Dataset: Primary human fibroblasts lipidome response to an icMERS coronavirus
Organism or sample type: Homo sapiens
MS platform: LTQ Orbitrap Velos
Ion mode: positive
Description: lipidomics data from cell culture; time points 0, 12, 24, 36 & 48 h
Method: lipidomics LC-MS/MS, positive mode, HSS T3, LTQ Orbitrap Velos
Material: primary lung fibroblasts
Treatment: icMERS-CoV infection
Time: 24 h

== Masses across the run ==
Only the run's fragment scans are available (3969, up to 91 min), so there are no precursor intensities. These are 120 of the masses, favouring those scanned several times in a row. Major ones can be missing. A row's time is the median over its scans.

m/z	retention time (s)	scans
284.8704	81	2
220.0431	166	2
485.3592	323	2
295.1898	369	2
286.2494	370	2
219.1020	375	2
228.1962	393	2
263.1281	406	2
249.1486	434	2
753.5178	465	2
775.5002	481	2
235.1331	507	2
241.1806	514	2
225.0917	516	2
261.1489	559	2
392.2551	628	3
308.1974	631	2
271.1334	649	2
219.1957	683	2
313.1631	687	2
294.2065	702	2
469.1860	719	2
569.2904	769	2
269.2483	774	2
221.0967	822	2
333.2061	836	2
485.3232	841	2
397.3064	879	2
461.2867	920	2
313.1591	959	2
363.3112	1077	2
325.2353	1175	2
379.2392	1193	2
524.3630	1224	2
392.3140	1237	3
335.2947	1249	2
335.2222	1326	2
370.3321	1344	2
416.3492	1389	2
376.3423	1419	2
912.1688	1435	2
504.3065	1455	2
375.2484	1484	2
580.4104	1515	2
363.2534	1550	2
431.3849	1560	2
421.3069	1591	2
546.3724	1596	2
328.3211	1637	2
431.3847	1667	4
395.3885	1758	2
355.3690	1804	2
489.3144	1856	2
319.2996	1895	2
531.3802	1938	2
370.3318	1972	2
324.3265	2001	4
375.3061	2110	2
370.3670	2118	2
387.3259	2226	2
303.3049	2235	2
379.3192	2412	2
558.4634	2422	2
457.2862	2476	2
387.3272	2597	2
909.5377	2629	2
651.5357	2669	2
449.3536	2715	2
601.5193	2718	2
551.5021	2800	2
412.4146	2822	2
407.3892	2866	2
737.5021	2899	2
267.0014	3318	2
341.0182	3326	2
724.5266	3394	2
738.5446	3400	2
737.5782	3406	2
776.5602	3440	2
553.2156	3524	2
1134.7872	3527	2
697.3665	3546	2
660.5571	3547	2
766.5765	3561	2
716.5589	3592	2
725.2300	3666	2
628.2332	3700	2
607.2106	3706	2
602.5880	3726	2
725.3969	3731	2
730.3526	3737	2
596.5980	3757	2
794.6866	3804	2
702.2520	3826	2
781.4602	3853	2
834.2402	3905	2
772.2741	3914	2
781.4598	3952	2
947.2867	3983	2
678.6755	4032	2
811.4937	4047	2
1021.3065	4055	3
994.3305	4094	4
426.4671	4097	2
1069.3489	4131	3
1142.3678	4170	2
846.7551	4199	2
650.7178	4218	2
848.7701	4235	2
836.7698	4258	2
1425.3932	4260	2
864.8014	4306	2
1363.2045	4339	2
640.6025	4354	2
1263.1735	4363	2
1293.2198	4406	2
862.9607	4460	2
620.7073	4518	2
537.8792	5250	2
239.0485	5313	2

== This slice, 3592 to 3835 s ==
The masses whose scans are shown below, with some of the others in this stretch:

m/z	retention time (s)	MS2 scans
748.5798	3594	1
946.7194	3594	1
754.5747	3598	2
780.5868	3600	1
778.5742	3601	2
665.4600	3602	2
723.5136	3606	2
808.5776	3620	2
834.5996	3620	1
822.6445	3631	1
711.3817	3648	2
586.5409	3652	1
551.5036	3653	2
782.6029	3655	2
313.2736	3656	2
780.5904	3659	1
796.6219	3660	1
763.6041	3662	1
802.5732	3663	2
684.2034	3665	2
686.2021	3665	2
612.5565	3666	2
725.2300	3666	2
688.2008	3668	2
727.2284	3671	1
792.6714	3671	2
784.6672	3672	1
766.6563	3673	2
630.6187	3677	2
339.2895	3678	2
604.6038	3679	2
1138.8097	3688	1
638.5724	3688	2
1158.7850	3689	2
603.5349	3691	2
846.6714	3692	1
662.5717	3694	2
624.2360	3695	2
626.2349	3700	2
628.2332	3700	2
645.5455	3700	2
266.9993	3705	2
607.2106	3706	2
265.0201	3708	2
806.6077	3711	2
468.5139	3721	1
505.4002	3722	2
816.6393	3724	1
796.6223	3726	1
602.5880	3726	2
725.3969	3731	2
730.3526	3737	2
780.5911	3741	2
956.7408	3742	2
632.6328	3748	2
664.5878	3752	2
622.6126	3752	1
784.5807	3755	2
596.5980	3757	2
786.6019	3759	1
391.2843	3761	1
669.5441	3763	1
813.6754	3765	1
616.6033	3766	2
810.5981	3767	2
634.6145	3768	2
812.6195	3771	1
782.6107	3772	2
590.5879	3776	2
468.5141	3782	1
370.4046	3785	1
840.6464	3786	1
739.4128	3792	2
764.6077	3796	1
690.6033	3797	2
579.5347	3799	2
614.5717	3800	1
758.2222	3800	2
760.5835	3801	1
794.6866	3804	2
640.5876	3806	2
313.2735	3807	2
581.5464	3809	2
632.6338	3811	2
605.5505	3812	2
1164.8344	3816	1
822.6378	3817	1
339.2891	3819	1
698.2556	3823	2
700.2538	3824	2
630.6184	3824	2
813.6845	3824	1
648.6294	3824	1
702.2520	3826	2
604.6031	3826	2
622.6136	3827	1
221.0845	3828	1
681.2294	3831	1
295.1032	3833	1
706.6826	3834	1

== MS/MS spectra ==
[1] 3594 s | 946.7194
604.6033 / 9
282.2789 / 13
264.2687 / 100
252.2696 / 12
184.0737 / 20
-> C52H100NO13+; most likely C52H99NO13 as [M+H]+. No structure assigned. Confidence 0.96.
Fragment ions:
604.6033 C40H78NO2+
282.2789 C18H36NO+
264.2687 C18H34N+
252.2696 C17H34N+

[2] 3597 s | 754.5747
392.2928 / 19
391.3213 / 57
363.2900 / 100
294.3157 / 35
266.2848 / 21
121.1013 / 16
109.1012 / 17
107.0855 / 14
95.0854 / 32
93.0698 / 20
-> The ion is C43H81NO7P+. Confidence 1.00. Likely class: Glycerophospholipids.
Fragment ions:
392.2928 C20H43NO4P+
391.3213 C25H43O3+
363.2900 C23H39O3+
294.3157 C20H40N+
266.2848 C18H36N+
121.1013 C9H13+
109.1012 C8H13+
107.0855 C8H11+
95.0854 C7H11+
93.0698 C7H9+

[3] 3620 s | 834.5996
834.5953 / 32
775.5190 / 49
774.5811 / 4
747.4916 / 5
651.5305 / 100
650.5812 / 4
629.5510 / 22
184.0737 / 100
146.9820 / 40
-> Best ion formula, uncertain: C46H86NNaO8P+. Confidence 0.59. Likely class: Glycerophospholipids.
Fragment ions:
834.5953 precursor
747.4916 C41H73NaO8P+ (C5H13N lost)
146.9820 C2H5NaO4P+

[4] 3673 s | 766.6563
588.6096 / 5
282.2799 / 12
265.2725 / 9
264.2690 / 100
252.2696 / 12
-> C46H88NO7+; most likely C46H89NO8 as [M+H-H2O]+. No structure assigned. Confidence 0.99.
Fragment ions:
588.6096 C40H78NO+
282.2799 C18H36NO+
264.2690 C18H34N+
252.2696 C17H34N+

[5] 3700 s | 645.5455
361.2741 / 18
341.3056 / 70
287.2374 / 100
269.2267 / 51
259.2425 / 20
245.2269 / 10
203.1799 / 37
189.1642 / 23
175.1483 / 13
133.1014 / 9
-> C41H73O5+; most likely C41H72O5 as [M+H]+. No structure assigned. Confidence 1.00.
Fragment ions:
361.2741 C23H37O3+
341.3056 C21H41O3+
287.2374 C20H31O+
269.2267 C20H29+
259.2425 C19H31+
245.2269 C18H29+
203.1799 C15H23+
189.1642 C14H21+
175.1483 C13H19+
133.1014 C10H13+

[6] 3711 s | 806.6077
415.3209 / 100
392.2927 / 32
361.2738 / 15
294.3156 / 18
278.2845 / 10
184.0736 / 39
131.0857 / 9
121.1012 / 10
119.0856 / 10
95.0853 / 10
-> The ion is C47H85NO7P+. Confidence 0.99.
Fragment ions:
415.3209 C27H43O3+
392.2927 C20H43NO4P+
361.2738 C23H37O3+
294.3156 C20H40N+
278.2845 C19H36N+
184.0736 C5H15NO4P+
131.0857 C10H11+
121.1012 C9H13+
119.0856 C9H11+
95.0853 C7H11+

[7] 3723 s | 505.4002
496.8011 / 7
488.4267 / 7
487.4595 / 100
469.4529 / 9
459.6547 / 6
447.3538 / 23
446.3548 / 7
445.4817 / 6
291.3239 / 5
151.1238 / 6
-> Best ion formula, uncertain: C30H53N2O4+. A better scan would help confirm this. Much of the strong signal is not assigned to this ion.

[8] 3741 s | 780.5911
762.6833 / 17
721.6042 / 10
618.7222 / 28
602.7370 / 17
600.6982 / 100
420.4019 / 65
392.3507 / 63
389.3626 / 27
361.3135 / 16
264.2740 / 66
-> Best ion formula, uncertain: C45H83NO7P+. Much of the strong signal is not assigned to this ion.

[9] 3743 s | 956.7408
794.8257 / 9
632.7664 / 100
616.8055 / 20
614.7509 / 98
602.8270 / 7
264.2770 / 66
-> The ion is C54H102NO12+. A better scan would help confirm this.

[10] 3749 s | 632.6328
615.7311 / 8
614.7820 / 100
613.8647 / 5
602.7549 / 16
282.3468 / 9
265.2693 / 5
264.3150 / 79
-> The ion is C42H82NO2+. A better scan would help confirm this. Much of the strong signal is not assigned to this ion.

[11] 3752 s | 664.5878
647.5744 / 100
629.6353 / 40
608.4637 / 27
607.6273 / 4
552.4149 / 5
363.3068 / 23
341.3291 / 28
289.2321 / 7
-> Best ion formula, uncertain: C41H78NO5+. Much of the strong signal is not assigned to this ion.

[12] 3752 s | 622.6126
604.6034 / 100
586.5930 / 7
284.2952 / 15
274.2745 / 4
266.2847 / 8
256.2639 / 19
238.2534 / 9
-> C40H80NO3+; most likely C40H79NO3 as [M+H]+. No structure assigned. Confidence 1.00. Likely class: Sphingolipids.
Fragment ions:
604.6034 C40H78NO2+ (H2O lost)
586.5930 C40H76NO+ (2 H2O lost)
284.2952 C18H38NO+
274.2745 C16H36NO2+
266.2847 C18H36N+
256.2639 C16H34NO+
238.2534 C16H32N+

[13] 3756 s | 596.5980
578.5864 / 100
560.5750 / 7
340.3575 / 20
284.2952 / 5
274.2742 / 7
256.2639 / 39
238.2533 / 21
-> Likely the lipid Cer 38:0;O2 (C38H77NO3, [M+H]+). Confidence 0.82.
Fragment ions:
578.5864 C38H76NO2+ (H2O lost)
560.5750 C38H74NO+ (2 H2O lost)
340.3575 C22H46NO+
284.2952 C18H38NO+
274.2742 C16H36NO2+
256.2639 C16H34NO+
238.2533 C16H32N+

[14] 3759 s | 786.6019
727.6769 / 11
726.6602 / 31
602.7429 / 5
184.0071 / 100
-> Best ion formula, uncertain: C44H85NO8P+. A better scan would help confirm this. Confidence 0.69.

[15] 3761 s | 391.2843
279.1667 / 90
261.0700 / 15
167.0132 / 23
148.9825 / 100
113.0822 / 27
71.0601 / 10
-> Small ions: 113.0822 C4H9N4+, 71.0601 C3H7N2+.

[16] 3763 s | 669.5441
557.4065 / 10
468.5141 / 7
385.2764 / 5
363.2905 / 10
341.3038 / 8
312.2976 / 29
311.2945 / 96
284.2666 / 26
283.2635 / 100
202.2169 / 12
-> Best ion formula, uncertain: C38H73N2O7+. Confidence 0.66.
Fragment ions:
468.5141 C31H66NO+
363.2905 C23H39O3+
341.3038 C21H41O3+
311.2945 C20H39O2+
283.2635 C18H35O2+
202.2169 C12H28NO+
Candidates for C38H72N2O7 [M+H]+, with the chance of each:
CC(C)CCCCCCCCCCCC(=O)OC(CCCCCCCCCCCC(C)C)CC(=O)NCC(=O)NC(C(=O)O)C(C)O (0.28)
not listed (0.72)

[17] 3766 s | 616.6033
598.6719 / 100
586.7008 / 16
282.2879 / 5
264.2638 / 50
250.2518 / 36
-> Best ion formula, uncertain: C41H78NO2+. Much of the strong signal is not assigned to this ion.

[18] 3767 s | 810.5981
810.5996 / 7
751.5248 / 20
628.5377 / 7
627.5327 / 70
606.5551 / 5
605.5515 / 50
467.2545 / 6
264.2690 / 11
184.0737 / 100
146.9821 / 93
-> The ion is C44H86NNaO8P+. A better scan would help confirm this. Confidence 0.92.
Fragment ions:
810.5996 precursor
751.5248 C41H77NaO8P+ (C3H9N lost)
467.2545 C23H41NaO6P+
264.2690 C18H34N+
146.9821 C2H5NaO4P+

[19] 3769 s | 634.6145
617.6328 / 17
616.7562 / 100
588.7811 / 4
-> The ion is C41H80NO3+. A better scan would help confirm this. Much of the strong signal is not assigned to this ion.

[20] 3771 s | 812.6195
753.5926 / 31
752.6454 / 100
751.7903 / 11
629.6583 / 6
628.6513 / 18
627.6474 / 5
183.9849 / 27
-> The ion is C46H87NO8P+. A better scan would help confirm this.

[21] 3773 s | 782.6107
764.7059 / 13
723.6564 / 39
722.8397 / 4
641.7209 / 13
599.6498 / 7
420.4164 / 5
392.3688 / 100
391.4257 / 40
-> The ion is C45H85NO7P+. A better scan would help confirm this. Much of the strong signal is not assigned to this ion.

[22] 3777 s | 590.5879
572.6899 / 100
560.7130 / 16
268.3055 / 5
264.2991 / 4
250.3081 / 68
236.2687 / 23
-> The ion is C39H76NO2+. A better scan would help confirm this. Much of the strong signal is not assigned to this ion.

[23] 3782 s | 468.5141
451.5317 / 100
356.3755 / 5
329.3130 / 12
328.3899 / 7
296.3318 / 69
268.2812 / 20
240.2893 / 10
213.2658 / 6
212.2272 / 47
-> Best ion formula, uncertain: C31H66NO+. Much of the strong signal is not assigned to this ion.

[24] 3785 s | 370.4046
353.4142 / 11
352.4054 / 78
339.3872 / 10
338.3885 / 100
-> The ion is C24H52NO+. A better scan would help confirm this.

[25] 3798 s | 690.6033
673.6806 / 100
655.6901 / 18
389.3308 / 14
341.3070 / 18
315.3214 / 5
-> The ion is C43H80NO5+. A better scan would help confirm this. Much of the strong signal is not assigned to this ion.

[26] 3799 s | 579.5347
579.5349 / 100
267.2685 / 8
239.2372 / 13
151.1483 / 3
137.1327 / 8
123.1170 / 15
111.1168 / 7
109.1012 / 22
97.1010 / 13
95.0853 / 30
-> Best ion formula, uncertain: C37H71O4+.
Fragment ions:
579.5349 precursor
267.2685 C18H35O+
239.2372 C16H31O+
151.1483 C11H19+
137.1327 C10H17+
123.1170 C9H15+
111.1168 C8H15+
109.1012 C8H13+
97.1010 C7H13+
95.0853 C7H11+

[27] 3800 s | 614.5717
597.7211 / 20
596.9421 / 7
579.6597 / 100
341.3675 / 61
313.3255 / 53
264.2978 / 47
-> Best ion formula, uncertain: C37H76NO5+. A better scan would help confirm this. Much of the strong signal is not assigned to this ion.

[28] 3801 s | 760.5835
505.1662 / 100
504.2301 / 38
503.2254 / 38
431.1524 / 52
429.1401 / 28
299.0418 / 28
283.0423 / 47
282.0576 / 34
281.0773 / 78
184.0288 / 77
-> Best ion formula, uncertain: C42H83NO8P+.

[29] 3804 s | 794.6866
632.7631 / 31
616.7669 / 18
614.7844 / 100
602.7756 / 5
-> The ion is C48H92NO7+. A better scan would help confirm this. Much of the strong signal is not assigned to this ion.

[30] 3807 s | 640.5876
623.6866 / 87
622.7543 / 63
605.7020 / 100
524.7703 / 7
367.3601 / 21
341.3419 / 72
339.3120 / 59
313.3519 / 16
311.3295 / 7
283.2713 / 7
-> Best ion formula, uncertain: C39H78NO5+. Much of the strong signal is not assigned to this ion.

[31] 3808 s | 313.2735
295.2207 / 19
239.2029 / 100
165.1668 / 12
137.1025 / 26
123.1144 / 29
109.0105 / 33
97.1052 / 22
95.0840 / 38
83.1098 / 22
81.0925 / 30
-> The ion is C19H37O3+. A better scan would help confirm this. Much of the strong signal is not assigned to this ion.

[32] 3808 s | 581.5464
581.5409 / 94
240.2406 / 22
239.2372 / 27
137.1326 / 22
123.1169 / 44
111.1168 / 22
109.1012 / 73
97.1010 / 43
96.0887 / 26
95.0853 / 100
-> Small ions: 137.1326 C10H17+, 123.1169 C9H15+, 111.1168 C8H15+, 109.1012 C8H13+, 97.1010 C7H13+, 95.0853 C7H11+.

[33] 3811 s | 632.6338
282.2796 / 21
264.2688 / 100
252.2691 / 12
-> Cer 18:1;O2/24:0, C42H83NO3, [M+H-H2O]+; ceramide by its class-specific fragments.
Fragment ions:
282.2796 C18H36NO+
264.2688 C18H34N+
252.2691 C17H34N+

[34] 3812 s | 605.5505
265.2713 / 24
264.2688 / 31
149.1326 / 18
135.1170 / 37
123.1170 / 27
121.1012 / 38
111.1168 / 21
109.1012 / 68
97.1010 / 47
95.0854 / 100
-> C39H73O4+; most likely C39H74O5 as [M+H-H2O]+. No structure assigned. Confidence 0.93. Likely class: Glycerolipids.
Fragment ions:
149.1326 C11H17+
135.1170 C10H15+
123.1170 C9H15+
121.1012 C9H13+
111.1168 C8H15+
109.1012 C8H13+
97.1010 C7H13+
95.0854 C7H11+

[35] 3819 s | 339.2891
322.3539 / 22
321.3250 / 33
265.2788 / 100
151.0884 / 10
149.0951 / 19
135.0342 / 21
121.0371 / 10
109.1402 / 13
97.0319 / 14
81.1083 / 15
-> The ion is C21H39O3+. A better scan would help confirm this. Much of the strong signal is not assigned to this ion.

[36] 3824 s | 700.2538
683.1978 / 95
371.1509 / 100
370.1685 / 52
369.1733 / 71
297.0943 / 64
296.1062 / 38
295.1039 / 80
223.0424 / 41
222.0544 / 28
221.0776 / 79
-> Reads as siloxane background ion. A better scan would help confirm this. Confidence 0.93.

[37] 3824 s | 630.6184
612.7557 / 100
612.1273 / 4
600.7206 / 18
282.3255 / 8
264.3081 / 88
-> The ion is C42H80NO2+. A better scan would help confirm this. Much of the strong signal is not assigned to this ion.

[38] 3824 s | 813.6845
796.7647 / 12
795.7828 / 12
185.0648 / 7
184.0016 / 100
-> Best ion formula, uncertain: C47H94N2O6P+. Confidence 0.54.
Fragment ions:
184.0016 C3H7NO6P+

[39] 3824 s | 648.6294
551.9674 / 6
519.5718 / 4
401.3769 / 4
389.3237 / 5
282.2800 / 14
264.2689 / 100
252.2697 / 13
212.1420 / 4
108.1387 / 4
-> Fragments are those of a ceramide. Mass fits Cer 18:1;O2/24:1, C42H81NO3, as [M+H]+. Double-bond positions are not determined.
Fragment ions:
282.2800 C18H36NO+
264.2689 C18H34N+
252.2697 C17H34N+

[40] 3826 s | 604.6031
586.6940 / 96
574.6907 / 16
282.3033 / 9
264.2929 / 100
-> Best ion formula, uncertain: C40H78NO2+. A better scan would help confirm this. Much of the strong signal is not assigned to this ion.

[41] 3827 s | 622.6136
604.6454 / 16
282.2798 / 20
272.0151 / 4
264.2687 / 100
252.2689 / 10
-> The fragments point to ceramide: Cer 18:1;O2/22:0, C40H79NO3, [M+H]+. Double-bond positions are not determined.
Fragment ions:
282.2798 C18H36NO+
264.2687 C18H34N+
252.2689 C17H34N+

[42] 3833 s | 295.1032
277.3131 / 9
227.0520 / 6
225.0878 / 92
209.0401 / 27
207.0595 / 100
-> Reads as siloxane background ion. A better scan would help confirm this. Confidence 0.93.

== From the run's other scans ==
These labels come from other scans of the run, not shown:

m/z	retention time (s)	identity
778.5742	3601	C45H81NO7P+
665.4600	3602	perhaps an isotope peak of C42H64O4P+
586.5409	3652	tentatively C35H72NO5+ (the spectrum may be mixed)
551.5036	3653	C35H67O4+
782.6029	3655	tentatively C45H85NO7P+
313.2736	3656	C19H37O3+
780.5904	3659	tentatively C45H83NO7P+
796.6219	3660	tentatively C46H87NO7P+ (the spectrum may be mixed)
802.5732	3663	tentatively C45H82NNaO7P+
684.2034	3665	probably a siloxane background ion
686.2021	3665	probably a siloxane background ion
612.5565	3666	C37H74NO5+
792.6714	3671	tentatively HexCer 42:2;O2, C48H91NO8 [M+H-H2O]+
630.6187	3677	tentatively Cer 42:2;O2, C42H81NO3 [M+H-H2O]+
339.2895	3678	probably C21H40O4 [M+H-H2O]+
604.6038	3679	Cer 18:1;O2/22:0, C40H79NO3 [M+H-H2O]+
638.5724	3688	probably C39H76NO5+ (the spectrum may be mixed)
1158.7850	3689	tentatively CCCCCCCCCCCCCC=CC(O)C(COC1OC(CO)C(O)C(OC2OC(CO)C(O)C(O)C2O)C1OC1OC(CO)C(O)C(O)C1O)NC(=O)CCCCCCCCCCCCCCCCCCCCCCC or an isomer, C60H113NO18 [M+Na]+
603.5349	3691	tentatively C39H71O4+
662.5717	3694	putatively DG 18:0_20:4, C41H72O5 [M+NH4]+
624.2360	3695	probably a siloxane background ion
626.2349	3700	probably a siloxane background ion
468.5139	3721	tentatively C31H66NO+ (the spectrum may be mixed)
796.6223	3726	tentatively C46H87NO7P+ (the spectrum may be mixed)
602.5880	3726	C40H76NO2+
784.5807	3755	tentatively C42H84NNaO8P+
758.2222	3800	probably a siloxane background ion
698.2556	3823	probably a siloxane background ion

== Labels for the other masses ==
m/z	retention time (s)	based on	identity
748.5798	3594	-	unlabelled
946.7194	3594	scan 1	probably C52H99NO13 [M+H]+
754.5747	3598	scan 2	C43H81NO7P+
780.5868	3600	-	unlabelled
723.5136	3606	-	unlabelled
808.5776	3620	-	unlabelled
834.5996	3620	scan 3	tentatively C46H86NNaO8P+
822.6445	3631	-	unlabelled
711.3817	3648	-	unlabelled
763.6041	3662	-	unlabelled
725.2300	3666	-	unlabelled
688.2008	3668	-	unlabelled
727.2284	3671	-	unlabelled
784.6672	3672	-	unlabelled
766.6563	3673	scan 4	probably C46H89NO8 [M+H-H2O]+
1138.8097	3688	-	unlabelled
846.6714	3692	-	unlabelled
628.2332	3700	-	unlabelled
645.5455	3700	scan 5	probably C41H72O5 [M+H]+
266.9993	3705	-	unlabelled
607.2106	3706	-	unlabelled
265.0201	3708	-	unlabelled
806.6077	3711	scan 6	C47H85NO7P+
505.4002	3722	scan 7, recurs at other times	tentatively C30H53N2O4+ (the spectrum may be mixed) (perhaps background, or a peak's tail)
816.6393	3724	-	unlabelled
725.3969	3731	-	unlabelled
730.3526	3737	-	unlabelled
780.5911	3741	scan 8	tentatively C45H83NO7P+ (the spectrum may be mixed)
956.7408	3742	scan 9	probably C54H102NO12+
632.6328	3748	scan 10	probably C42H82NO2+ (the spectrum may be mixed)
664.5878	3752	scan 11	tentatively C41H78NO5+ (the spectrum may be mixed)
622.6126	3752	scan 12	probably C40H79NO3 [M+H]+
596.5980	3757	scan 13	likely Cer 38:0;O2, C38H77NO3 [M+H]+
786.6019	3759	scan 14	tentatively C44H85NO8P+
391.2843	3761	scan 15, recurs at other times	unlabelled (perhaps background, or a peak's tail)
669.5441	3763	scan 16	tentatively C38H73N2O7+
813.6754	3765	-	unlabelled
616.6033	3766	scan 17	tentatively C41H78NO2+ (the spectrum may be mixed)
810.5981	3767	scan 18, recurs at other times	probably C44H86NNaO8P+ (perhaps background, or a peak's tail)
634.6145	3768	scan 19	probably C41H80NO3+ (the spectrum may be mixed)
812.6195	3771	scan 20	probably C46H87NO8P+
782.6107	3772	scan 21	probably C45H85NO7P+ (the spectrum may be mixed)
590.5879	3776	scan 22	probably C39H76NO2+ (the spectrum may be mixed)
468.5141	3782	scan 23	tentatively C31H66NO+ (the spectrum may be mixed)
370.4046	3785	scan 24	probably C24H52NO+
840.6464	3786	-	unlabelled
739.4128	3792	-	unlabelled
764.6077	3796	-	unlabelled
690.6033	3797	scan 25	probably C43H80NO5+ (the spectrum may be mixed)
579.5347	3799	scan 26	tentatively C37H71O4+
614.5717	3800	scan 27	tentatively C37H76NO5+ (the spectrum may be mixed)
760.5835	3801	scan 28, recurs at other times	tentatively C42H83NO8P+ (perhaps background, or a peak's tail)
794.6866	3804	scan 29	probably C48H92NO7+ (the spectrum may be mixed)
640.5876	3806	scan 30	tentatively C39H78NO5+ (the spectrum may be mixed)
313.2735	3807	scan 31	probably C19H37O3+ (the spectrum may be mixed)
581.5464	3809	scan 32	unlabelled
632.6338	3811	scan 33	Cer 18:1;O2/24:0, C42H83NO3 [M+H-H2O]+
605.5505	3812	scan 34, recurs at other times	probably C39H74O5 [M+H-H2O]+ (perhaps background, or a peak's tail)
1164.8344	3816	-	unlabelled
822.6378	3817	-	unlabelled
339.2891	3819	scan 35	probably C21H39O3+ (the spectrum may be mixed)
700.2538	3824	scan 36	probably a siloxane background ion
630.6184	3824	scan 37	probably C42H80NO2+ (the spectrum may be mixed)
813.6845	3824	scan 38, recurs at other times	tentatively C47H94N2O6P+ (perhaps background, or a peak's tail)
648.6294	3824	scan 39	Cer 18:1;O2/24:1, C42H81NO3 [M+H]+
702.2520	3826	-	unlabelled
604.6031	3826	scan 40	tentatively C40H78NO2+ (the spectrum may be mixed)
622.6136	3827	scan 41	Cer 18:1;O2/22:0, C40H79NO3 [M+H]+
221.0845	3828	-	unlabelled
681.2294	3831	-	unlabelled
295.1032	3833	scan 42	probably a siloxane background ion
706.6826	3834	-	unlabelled